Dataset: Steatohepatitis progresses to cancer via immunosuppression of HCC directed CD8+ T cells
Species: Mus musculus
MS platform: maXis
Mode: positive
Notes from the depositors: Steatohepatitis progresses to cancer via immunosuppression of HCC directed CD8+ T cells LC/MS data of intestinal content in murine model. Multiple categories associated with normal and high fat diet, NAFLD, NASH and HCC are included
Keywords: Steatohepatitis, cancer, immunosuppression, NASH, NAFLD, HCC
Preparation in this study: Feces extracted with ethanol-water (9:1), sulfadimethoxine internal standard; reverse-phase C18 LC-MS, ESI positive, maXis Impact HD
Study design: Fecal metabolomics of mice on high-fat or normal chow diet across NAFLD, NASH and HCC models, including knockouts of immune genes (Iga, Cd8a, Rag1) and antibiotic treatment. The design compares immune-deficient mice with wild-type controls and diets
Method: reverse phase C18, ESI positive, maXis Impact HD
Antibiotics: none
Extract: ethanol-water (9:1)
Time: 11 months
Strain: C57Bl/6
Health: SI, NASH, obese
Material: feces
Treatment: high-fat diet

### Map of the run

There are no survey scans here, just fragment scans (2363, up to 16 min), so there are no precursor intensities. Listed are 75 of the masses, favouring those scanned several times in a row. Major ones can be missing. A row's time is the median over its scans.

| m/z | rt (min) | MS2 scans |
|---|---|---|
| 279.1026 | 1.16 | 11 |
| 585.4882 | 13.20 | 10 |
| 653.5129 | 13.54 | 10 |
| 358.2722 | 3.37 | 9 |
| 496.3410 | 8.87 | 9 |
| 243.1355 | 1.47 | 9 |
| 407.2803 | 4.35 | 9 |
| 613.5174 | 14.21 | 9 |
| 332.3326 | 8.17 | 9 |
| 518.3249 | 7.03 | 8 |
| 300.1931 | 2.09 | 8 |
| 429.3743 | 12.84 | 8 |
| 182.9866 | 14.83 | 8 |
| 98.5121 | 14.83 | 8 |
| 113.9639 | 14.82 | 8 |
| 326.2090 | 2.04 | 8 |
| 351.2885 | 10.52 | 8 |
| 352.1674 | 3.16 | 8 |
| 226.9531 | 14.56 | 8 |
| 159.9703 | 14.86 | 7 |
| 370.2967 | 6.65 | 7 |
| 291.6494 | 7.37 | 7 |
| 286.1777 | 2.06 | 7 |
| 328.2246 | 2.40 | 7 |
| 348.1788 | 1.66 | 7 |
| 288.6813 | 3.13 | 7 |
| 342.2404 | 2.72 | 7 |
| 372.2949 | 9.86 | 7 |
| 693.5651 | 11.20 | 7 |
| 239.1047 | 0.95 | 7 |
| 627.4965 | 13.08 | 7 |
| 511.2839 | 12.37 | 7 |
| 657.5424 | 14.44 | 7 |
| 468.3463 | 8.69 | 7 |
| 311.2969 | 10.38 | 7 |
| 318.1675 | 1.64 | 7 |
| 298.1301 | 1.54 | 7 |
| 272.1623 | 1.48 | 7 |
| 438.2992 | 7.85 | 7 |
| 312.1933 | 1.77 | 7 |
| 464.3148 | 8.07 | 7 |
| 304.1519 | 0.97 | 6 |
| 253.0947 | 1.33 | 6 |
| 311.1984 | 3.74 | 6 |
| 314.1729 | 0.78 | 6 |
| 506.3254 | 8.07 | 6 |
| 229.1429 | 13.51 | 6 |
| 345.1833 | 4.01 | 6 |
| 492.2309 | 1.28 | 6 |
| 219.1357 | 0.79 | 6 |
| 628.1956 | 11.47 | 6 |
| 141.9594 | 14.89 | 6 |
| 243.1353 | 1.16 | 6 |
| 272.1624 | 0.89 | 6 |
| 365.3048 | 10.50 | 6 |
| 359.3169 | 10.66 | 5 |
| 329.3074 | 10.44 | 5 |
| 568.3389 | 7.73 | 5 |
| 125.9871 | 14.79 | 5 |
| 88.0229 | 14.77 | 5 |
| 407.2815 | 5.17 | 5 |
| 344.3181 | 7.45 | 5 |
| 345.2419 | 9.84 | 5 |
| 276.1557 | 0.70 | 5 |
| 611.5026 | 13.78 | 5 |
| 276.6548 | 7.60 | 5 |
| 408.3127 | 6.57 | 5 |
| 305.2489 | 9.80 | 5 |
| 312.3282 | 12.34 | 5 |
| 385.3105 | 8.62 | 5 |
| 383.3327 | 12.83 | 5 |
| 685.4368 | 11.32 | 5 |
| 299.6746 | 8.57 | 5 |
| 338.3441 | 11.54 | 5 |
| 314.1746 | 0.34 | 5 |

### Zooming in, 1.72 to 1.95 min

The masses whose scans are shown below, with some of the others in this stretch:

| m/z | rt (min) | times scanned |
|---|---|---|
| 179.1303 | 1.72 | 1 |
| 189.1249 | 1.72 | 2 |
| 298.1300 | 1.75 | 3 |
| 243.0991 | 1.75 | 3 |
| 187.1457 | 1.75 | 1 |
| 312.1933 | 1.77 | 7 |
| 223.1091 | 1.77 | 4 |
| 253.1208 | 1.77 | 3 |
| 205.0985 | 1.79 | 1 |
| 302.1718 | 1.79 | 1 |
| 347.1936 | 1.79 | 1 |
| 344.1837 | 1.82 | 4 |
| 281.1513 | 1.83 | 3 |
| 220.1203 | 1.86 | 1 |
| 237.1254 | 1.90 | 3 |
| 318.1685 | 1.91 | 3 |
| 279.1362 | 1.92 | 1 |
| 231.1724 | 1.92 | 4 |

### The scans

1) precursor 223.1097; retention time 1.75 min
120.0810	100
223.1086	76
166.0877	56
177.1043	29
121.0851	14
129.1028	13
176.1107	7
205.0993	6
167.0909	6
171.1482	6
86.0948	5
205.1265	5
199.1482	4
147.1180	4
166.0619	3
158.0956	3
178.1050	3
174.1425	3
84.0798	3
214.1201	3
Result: C11H14N2O3, [M+H]+: Glycyl-L-phenylalanine or an isomer (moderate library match). NCC(=O)NC(Cc1ccccc1)C(=O)O.
Peak assignments: m/z 120.0810 C8H10N+; m/z 166.0877 C9H12NO2+ (C2H3NO lost); m/z 177.1043 C10H13N2O+ (CH2O2 lost); m/z 205.0993 C11H13N2O2+ (H2O lost); m/z 223.1086 C11H15N2O3+ precursor

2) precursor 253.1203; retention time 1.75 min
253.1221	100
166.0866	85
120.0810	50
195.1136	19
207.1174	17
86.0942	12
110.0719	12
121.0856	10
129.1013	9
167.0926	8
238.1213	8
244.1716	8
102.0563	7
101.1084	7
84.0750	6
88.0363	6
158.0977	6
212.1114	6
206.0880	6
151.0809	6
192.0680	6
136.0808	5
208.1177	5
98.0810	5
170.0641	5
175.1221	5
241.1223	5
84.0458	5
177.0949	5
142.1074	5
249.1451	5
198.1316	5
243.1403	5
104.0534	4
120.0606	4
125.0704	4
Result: Tentatively Ser-phe, NC(CO)C(=O)NC(Cc1ccccc1)C(=O)O or a related isomer (C12H16N2O4, [M+H]+). Likely class: Carboxylic acids and derivatives.
Peak assignments: m/z 84.0458 C4H6NO+; m/z 101.1084 C5H13N2+; m/z 102.0563 C4H8NO2+; m/z 120.0810 C8H10N+; m/z 125.0704 C6H9N2O+; m/z 129.1013 C6H13N2O+; m/z 158.0977 C11H12N+ (CH5NO4 lost); m/z 166.0866 C9H12NO2+ (C3H5NO2 lost); m/z 175.1221 C11H15N2+ (CH2O4 lost); m/z 192.0680 C10H10NO3+ (C2H7NO lost); m/z 195.1136 C10H15N2O2+ (C2H2O2 lost); m/z 253.1221 C12H17N2O4+ precursor
Ranked candidates for C12H16N2O4 [M+H]+: Ser-phe, NC(CO)C(=O)NC(Cc1ccccc1)C(=O)O: 23%; other: 77%

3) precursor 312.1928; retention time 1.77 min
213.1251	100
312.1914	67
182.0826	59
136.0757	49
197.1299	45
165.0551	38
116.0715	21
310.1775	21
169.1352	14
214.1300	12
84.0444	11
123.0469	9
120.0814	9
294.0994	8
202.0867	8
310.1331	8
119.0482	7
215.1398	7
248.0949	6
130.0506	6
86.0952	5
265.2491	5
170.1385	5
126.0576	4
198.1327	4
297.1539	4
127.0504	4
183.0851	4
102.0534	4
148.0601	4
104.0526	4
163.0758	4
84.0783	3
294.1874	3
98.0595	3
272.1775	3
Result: Likely Val-pro-pro, CC(C)C(N)C(=O)N1CCCC1C(=O)N1CCCC1C(=O)O or a close isomer (C15H25N3O4, [M+H]+). This scan alone may not settle the call.
Peak assignments: m/z 84.0444 C4H6NO+; m/z 86.0952 C5H12N+; m/z 116.0715 C5H10NO2+; m/z 120.0814 C8H10N+; m/z 130.0506 C5H8NO3+; m/z 136.0757 C8H10NO+; m/z 165.0551 C9H9O3+; m/z 169.1352 C9H17N2O+; m/z 182.0826 C9H12NO3+; m/z 197.1299 C10H17N2O2+; m/z 202.0867 C12H12NO2+; m/z 213.1251 C10H17N2O3+ (C5H9NO lost); m/z 215.1398 C10H19N2O3+ (C5H7NO lost); m/z 312.1914 C15H26N3O4+ precursor
Ranked candidates for C15H25N3O4 [M+H]+: Val-pro-pro, CC(C)C(N)C(=O)N1CCCC1C(=O)N1CCCC1C(=O)O: 37%; other: 63%

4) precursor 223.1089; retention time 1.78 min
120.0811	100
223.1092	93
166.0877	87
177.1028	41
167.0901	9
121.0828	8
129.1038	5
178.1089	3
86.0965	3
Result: Glycyl-L-phenylalanine, C11H14N2O3, [M+H]+, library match (level 2). SMILES NCC(=O)NC(Cc1ccccc1)C(=O)O Regioisomers cannot be ruled out by MS2. Class: Organic acids and derivatives > Carboxylic acids and derivatives.
Peak assignments: m/z 120.0811 C8H10N+ phenylalanine immonium; m/z 166.0877 C9H12NO2+ from *NC(Cc1ccccc1)C(=O)O; m/z 177.1028 C10H13N2O+ (CH2O2 lost); m/z 223.1092 C11H15N2O3+ precursor

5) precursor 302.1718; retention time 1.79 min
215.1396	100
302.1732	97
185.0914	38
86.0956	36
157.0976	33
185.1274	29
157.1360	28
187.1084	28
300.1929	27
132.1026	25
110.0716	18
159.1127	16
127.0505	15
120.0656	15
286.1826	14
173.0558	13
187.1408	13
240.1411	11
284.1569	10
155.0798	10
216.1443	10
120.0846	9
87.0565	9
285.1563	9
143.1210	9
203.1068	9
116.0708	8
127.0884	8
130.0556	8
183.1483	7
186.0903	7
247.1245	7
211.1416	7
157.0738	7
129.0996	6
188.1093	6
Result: C13H24N3O5+; most likely C13H23N3O5 as [M+H]+. No structure assigned.
Peak assignments: m/z 86.0956 C5H12N+; m/z 87.0565 C3H7N2O+; m/z 110.0716 C5H8N3+; m/z 116.0708 C5H10NO2+; m/z 120.0656 C4H10NO3+; m/z 127.0505 C5H7N2O2+; m/z 127.0884 C6H11N2O+; m/z 132.1026 C6H14NO2+; m/z 157.0976 C7H13N2O2+; m/z 157.1360 C8H17N2O+; m/z 159.1127 C7H15N2O2+; m/z 173.0558 C6H9N2O4+; m/z 183.1483 C10H19N2O+; m/z 185.0914 C8H13N2O3+; m/z 185.1274 C9H17N2O2+; m/z 186.0903 C12H12NO+; m/z 187.1084 C8H15N2O3+; m/z 215.1396 C10H19N2O3+ (C3H5NO2 lost); m/z 302.1732 C13H24N3O5+ precursor

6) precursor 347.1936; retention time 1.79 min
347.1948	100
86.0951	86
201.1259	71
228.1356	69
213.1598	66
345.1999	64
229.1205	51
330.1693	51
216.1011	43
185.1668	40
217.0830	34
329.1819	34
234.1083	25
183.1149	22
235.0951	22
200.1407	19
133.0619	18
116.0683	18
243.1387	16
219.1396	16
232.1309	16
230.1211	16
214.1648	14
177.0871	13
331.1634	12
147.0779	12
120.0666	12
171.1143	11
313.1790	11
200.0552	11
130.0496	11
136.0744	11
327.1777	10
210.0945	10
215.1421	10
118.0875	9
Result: Tentative composition C14H27N4O6+.
Peak assignments: m/z 86.0951 C5H12N+; m/z 118.0875 C5H12NO2+; m/z 120.0666 C4H10NO3+; m/z 130.0496 C5H8NO3+; m/z 133.0619 C4H9N2O3+; m/z 147.0779 C5H11N2O3+; m/z 171.1143 C8H15N2O2+; m/z 177.0871 C6H13N2O4+; m/z 183.1149 C9H15N2O2+; m/z 185.1668 C10H21N2O+; m/z 200.0552 C8H10NO5+; m/z 200.1407 C9H18N3O2+; m/z 201.1259 C9H17N2O3+; m/z 213.1598 C11H21N2O2+; m/z 217.0830 C8H13N2O5+; m/z 228.1356 C10H18N3O3+; m/z 229.1205 C10H17N2O4+; m/z 232.1309 C9H18N3O4+; m/z 234.1083 C8H16N3O5+; m/z 329.1819 C14H25N4O5+ (H2O lost); m/z 330.1693 C14H24N3O6+ (NH3 lost); m/z 331.1634 C13H23N4O6+ (CH4 lost); m/z 347.1948 C14H27N4O6+ precursor
Ranked candidates for C14H26N4O6 [M+H]+: Leu-Asn-Thr, CC(C)CC(N)C(=O)NC(CC(N)=O)C(=O)NC(C(=O)O)C(C)O: 6%; Ile-Thr-Asn, CCC(C)C(N)C(=O)NC(C(=O)NC(CC(N)=O)C(=O)O)C(C)O: 5%; Ile-Asn-Thr, CCC(C)C(N)C(=O)NC(CC(N)=O)C(=O)NC(C(=O)O)C(C)O: 4%; other: 85%

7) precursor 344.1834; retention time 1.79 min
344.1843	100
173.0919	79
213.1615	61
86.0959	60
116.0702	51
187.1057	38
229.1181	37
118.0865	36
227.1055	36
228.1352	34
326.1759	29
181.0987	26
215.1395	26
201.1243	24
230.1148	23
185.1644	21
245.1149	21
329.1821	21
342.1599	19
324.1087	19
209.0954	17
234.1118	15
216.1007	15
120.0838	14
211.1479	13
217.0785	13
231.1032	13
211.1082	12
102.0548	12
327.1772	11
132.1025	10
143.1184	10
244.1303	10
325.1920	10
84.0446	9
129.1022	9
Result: C15H26N3O6+; most likely C15H25N3O6 as [M+H]+. No structure assigned. This scan alone may not settle the call.
Peak assignments: m/z 84.0446 C4H6NO+; m/z 86.0959 C5H12N+; m/z 102.0548 C4H8NO2+; m/z 116.0702 C5H10NO2+; m/z 118.0865 C5H12NO2+; m/z 129.1022 C6H13N2O+; m/z 132.1025 C6H14NO2+; m/z 143.1184 C7H15N2O+; m/z 173.0919 C7H13N2O3+; m/z 181.0987 C9H13N2O2+; m/z 185.1644 C10H21N2O+; m/z 201.1243 C9H17N2O3+; m/z 211.1082 C10H15N2O3+; m/z 213.1615 C11H21N2O2+; m/z 215.1395 C10H19N2O3+; m/z 228.1352 C10H18N3O3+; m/z 229.1181 C10H17N2O4+; m/z 230.1148 C9H16N3O4+; m/z 231.1032 C14H15O3+; m/z 244.1303 C10H18N3O4+; m/z 245.1149 C10H17N2O5+ (C5H9NO lost); m/z 326.1759 C15H24N3O5+ (H2O lost); m/z 344.1843 C15H26N3O6+ precursor
Ranked candidates for C15H25N3O6 [M+H]+: Glu-Val-Pro, CC(C)C(NC(=O)C(N)CCC(=O)O)C(=O)N1CCCC1C(=O)O: 18%; other: 82%

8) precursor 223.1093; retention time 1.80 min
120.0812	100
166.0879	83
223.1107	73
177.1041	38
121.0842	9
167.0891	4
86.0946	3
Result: Neutral formula C11H14N2O3 ([M+H]+); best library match Glycyl-L-phenylalanine, SMILES O=C(CN)NC(Cc1ccccc1)C(=O)O.
Peak assignments: m/z 120.0812 C8H10N+ phenylalanine immonium; m/z 166.0879 C9H12NO2+ from *NC(Cc1ccccc1)C(=O)O; m/z 177.1041 C10H13N2O+ (CH2O2 lost); m/z 223.1107 C11H15N2O3+ precursor

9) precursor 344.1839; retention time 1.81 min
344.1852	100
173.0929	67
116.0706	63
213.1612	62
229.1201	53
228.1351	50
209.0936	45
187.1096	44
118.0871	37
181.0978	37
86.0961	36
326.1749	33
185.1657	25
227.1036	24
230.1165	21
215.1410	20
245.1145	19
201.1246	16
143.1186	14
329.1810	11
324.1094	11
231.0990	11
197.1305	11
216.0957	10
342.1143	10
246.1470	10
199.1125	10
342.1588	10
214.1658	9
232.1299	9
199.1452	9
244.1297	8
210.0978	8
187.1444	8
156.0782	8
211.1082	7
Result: C15H26N3O6+; most likely C15H25N3O6 as [M+H]+. No structure assigned.
Peak assignments: m/z 86.0961 C5H12N+; m/z 116.0706 C5H10NO2+; m/z 118.0871 C5H12NO2+; m/z 143.1186 C7H15N2O+; m/z 156.0782 C6H10N3O2+; m/z 173.0929 C7H13N2O3+; m/z 181.0978 C9H13N2O2+; m/z 185.1657 C10H21N2O+; m/z 187.1096 C8H15N2O3+; m/z 187.1444 C9H19N2O2+; m/z 197.1305 C10H17N2O2+; m/z 199.1125 C14H15O+; m/z 199.1452 C10H19N2O2+; m/z 201.1246 C9H17N2O3+; m/z 209.0936 C10H13N2O3+; m/z 211.1082 C10H15N2O3+; m/z 213.1612 C11H21N2O2+; m/z 215.1410 C10H19N2O3+; m/z 227.1036 C10H15N2O4+; m/z 228.1351 C10H18N3O3+; m/z 229.1201 C10H17N2O4+; m/z 231.0990 C9H15N2O5+; m/z 232.1299 C9H18N3O4+; m/z 244.1297 C10H18N3O4+; m/z 245.1145 C10H17N2O5+ (C5H9NO lost); m/z 246.1470 C10H20N3O4+ (C5H6O2 lost); m/z 326.1749 C15H24N3O5+ (H2O lost); m/z 344.1852 C15H26N3O6+ precursor

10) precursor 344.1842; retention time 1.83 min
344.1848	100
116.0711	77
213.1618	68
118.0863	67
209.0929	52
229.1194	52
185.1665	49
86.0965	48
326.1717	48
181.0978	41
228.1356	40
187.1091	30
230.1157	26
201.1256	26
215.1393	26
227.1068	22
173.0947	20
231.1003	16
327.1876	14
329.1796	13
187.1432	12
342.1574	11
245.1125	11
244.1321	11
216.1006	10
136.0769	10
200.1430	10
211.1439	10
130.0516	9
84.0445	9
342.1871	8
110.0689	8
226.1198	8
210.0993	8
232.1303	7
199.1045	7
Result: C15H26N3O6+; most likely C15H25N3O6 as [M+H]+. No structure assigned.
Peak assignments: m/z 84.0445 C4H6NO+; m/z 86.0965 C5H12N+; m/z 116.0711 C5H10NO2+; m/z 118.0863 C5H12NO2+; m/z 130.0516 C5H8NO3+; m/z 136.0769 C8H10NO+; m/z 181.0978 C9H13N2O2+; m/z 185.1665 C10H21N2O+; m/z 187.1091 C8H15N2O3+; m/z 187.1432 C9H19N2O2+; m/z 200.1430 C14H18N+; m/z 201.1256 C9H17N2O3+; m/z 209.0929 C10H13N2O3+; m/z 210.0993 C7H16NO6+; m/z 211.1439 C11H19N2O2+; m/z 213.1618 C11H21N2O2+; m/z 215.1393 C10H19N2O3+; m/z 226.1198 C10H16N3O3+; m/z 228.1356 C10H18N3O3+; m/z 229.1194 C10H17N2O4+; m/z 232.1303 C9H18N3O4+; m/z 244.1321 C10H18N3O4+; m/z 245.1125 C10H17N2O5+ (C5H9NO lost); m/z 326.1717 C15H24N3O5+ (H2O lost); m/z 344.1848 C15H26N3O6+ precursor
Ranked candidates for C15H25N3O6 [M+H]+: Glu-Val-Pro, CC(C)C(NC(=O)C(N)CCC(=O)O)C(=O)N1CCCC1C(=O)O: 19%; other: 81%

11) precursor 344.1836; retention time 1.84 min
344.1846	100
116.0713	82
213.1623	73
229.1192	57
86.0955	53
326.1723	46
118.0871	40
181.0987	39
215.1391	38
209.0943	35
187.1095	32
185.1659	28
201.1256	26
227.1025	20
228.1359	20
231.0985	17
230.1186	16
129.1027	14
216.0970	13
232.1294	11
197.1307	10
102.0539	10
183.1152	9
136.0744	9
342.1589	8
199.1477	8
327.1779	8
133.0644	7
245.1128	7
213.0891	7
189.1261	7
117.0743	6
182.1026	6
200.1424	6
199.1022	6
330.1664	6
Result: C15H26N3O6+; most likely C15H25N3O6 as [M+H]+. No structure assigned.
Peak assignments: m/z 86.0955 C5H12N+; m/z 102.0539 C4H8NO2+; m/z 116.0713 C5H10NO2+; m/z 118.0871 C5H12NO2+; m/z 129.1027 C6H13N2O+; m/z 133.0644 C9H9O+; m/z 136.0744 C8H10NO+; m/z 181.0987 C9H13N2O2+; m/z 183.1152 C9H15N2O2+; m/z 185.1659 C10H21N2O+; m/z 187.1095 C8H15N2O3+; m/z 197.1307 C10H17N2O2+; m/z 201.1256 C9H17N2O3+; m/z 209.0943 C10H13N2O3+; m/z 213.0891 C9H13N2O4+; m/z 213.1623 C11H21N2O2+; m/z 215.1391 C10H19N2O3+; m/z 216.0970 C8H14N3O4+; m/z 227.1025 C10H15N2O4+; m/z 228.1359 C10H18N3O3+; m/z 229.1192 C10H17N2O4+; m/z 230.1186 C14H16NO2+; m/z 231.0985 C9H15N2O5+; m/z 232.1294 C9H18N3O4+; m/z 245.1128 C10H17N2O5+ (C5H9NO lost); m/z 326.1723 C15H24N3O5+ (H2O lost); m/z 330.1664 C14H24N3O6+ (CH2 lost); m/z 344.1846 C15H26N3O6+ precursor
Ranked candidates for C15H25N3O6 [M+H]+: Glu-Val-Pro, CC(C)C(NC(=O)C(N)CCC(=O)O)C(=O)N1CCCC1C(=O)O: 18%; other: 82%

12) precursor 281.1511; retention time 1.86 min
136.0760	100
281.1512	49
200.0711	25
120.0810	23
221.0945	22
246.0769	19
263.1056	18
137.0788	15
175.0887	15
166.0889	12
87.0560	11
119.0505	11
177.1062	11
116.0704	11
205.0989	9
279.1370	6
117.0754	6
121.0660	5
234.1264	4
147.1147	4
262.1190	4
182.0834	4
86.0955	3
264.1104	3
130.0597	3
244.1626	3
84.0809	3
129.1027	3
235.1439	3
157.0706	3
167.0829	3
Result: Tentatively Tyrosyl-Valine, CC(C)C(NC(=O)C(N)Cc1ccc(O)cc1)C(=O)O or a related isomer (C14H20N2O4, [M+H]+).
Peak assignments: m/z 87.0560 C3H7N2O+; m/z 116.0704 C5H10NO2+; m/z 119.0505 C8H7O+; m/z 120.0810 C8H10N+; m/z 121.0660 C8H9O+; m/z 136.0760 C8H10NO+; m/z 147.1147 C6H15N2O2+; m/z 175.0887 C10H11N2O+; m/z 200.0711 C12H10NO2+; m/z 205.0989 C11H13N2O2+ (C3H8O2 lost); m/z 221.0945 C11H13N2O3+ (C3H8O lost); m/z 281.1512 C14H21N2O4+ precursor
Ranked candidates for C14H20N2O4 [M+H]+: Tyrosyl-Valine, CC(C)C(NC(=O)C(N)Cc1ccc(O)cc1)C(=O)O: 34%; CCCC(NC(=O)C(N)Cc1ccc(O)cc1)C(=O)O (in silico): 6%; other: 60%

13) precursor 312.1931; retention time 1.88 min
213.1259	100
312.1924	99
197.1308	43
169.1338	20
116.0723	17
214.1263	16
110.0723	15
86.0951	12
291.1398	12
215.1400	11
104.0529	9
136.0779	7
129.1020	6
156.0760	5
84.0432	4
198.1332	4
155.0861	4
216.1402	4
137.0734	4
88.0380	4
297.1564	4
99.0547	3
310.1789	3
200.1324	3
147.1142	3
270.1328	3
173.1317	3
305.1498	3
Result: Tentatively Val-pro-pro, CC(C)C(N)C(=O)N1CCCC1C(=O)N1CCCC1C(=O)O or a related isomer (C15H25N3O4, [M+H]+). Likely class: Polypeptides.
Peak assignments: m/z 84.0432 C4H6NO+; m/z 86.0951 C5H12N+; m/z 110.0723 C5H8N3+; m/z 116.0723 C5H10NO2+; m/z 129.1020 C6H13N2O+; m/z 136.0779 C8H10NO+; m/z 156.0760 C6H10N3O2+; m/z 169.1338 C9H17N2O+; m/z 197.1308 C10H17N2O2+; m/z 213.1259 C10H17N2O3+ (C5H9NO lost); m/z 215.1400 C10H19N2O3+ (C5H7NO lost); m/z 312.1924 C15H26N3O4+ precursor

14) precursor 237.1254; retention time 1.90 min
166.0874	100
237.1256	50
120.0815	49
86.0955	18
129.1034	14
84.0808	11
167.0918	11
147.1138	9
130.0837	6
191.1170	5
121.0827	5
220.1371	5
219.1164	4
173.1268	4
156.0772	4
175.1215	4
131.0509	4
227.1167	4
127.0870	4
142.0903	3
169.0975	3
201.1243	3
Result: C12H17N2O3+; most likely C12H16N2O3 as [M+H]+. No structure assigned. Likely class: Carboxylic acids and derivatives.
Peak assignments: m/z 84.0808 C5H10N+; m/z 86.0955 C5H12N+; m/z 120.0815 C8H10N+; m/z 129.1034 C6H13N2O+; m/z 166.0874 C9H12NO2+ (C3H5NO lost); m/z 191.1170 C11H15N2O+ (CH2O2 lost); m/z 237.1256 C12H17N2O3+ precursor
Ranked candidates for C12H16N2O3 [M+H]+: Ala-phe, CC(N)C(=O)NC(Cc1ccccc1)C(=O)O: 26%; beta-Ala-Phe, NCCC(=O)NC(Cc1ccccc1)C(=O)O: 5%; 2-[[2-(methylamino)acetyl]amino]-3-phenylpropanoic acid, CNCC(=O)NC(Cc1ccccc1)C(=O)O (in silico): 3%; other: 66%

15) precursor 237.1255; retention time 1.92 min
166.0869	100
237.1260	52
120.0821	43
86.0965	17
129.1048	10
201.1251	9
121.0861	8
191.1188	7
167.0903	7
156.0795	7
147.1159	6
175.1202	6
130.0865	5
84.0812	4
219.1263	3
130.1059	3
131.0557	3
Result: C12H17N2O3+; most likely C12H16N2O3 as [M+H]+. No structure assigned.
Peak assignments: m/z 86.0965 C5H12N+; m/z 120.0821 C8H10N+; m/z 130.0865 C6H12NO2+; m/z 147.1159 C11H15+ (CH2N2O3 lost); m/z 156.0795 C11H10N+; m/z 166.0869 C9H12NO2+ (C3H5NO lost); m/z 191.1188 C11H15N2O+ (CH2O2 lost); m/z 237.1260 C12H17N2O3+ precursor
Ranked candidates for C12H16N2O3 [M+H]+: Ala-phe, CC(N)C(=O)NC(Cc1ccccc1)C(=O)O: 26%; beta-Ala-Phe, NCCC(=O)NC(Cc1ccccc1)C(=O)O: 5%; 2-[[2-(methylamino)acetyl]amino]-3-phenylpropanoic acid, CNCC(=O)NC(Cc1ccccc1)C(=O)O (in silico): 3%; other: 66%

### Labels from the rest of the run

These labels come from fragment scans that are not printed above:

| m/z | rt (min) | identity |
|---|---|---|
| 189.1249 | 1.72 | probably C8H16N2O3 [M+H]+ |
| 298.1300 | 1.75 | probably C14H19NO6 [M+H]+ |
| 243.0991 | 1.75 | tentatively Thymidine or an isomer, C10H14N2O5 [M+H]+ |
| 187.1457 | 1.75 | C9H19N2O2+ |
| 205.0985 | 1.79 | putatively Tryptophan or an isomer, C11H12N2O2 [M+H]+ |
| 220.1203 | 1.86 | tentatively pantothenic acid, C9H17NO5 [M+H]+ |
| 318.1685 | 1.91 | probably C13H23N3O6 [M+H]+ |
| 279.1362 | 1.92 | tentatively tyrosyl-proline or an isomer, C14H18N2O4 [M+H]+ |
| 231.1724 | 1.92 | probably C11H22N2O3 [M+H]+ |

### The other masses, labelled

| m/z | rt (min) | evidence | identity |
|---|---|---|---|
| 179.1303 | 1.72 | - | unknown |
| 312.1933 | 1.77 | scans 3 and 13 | likely Val-pro-pro or an isomer, C15H25N3O4 [M+H]+ |
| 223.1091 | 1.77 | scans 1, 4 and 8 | putatively Glycyl-L-phenylalanine, C11H14N2O3 [M+H]+ |
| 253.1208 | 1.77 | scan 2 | tentatively Ser-phe or an isomer, C12H16N2O4 [M+H]+ |
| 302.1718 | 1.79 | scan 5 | probably C13H23N3O5 [M+H]+ |
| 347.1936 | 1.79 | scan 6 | tentatively C14H27N4O6+ |
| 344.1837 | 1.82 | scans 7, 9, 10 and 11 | probably C15H25N3O6 [M+H]+ |
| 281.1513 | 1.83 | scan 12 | tentatively Tyrosyl-Valine or an isomer, C14H20N2O4 [M+H]+ |
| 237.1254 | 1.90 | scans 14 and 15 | probably C12H16N2O3 [M+H]+ |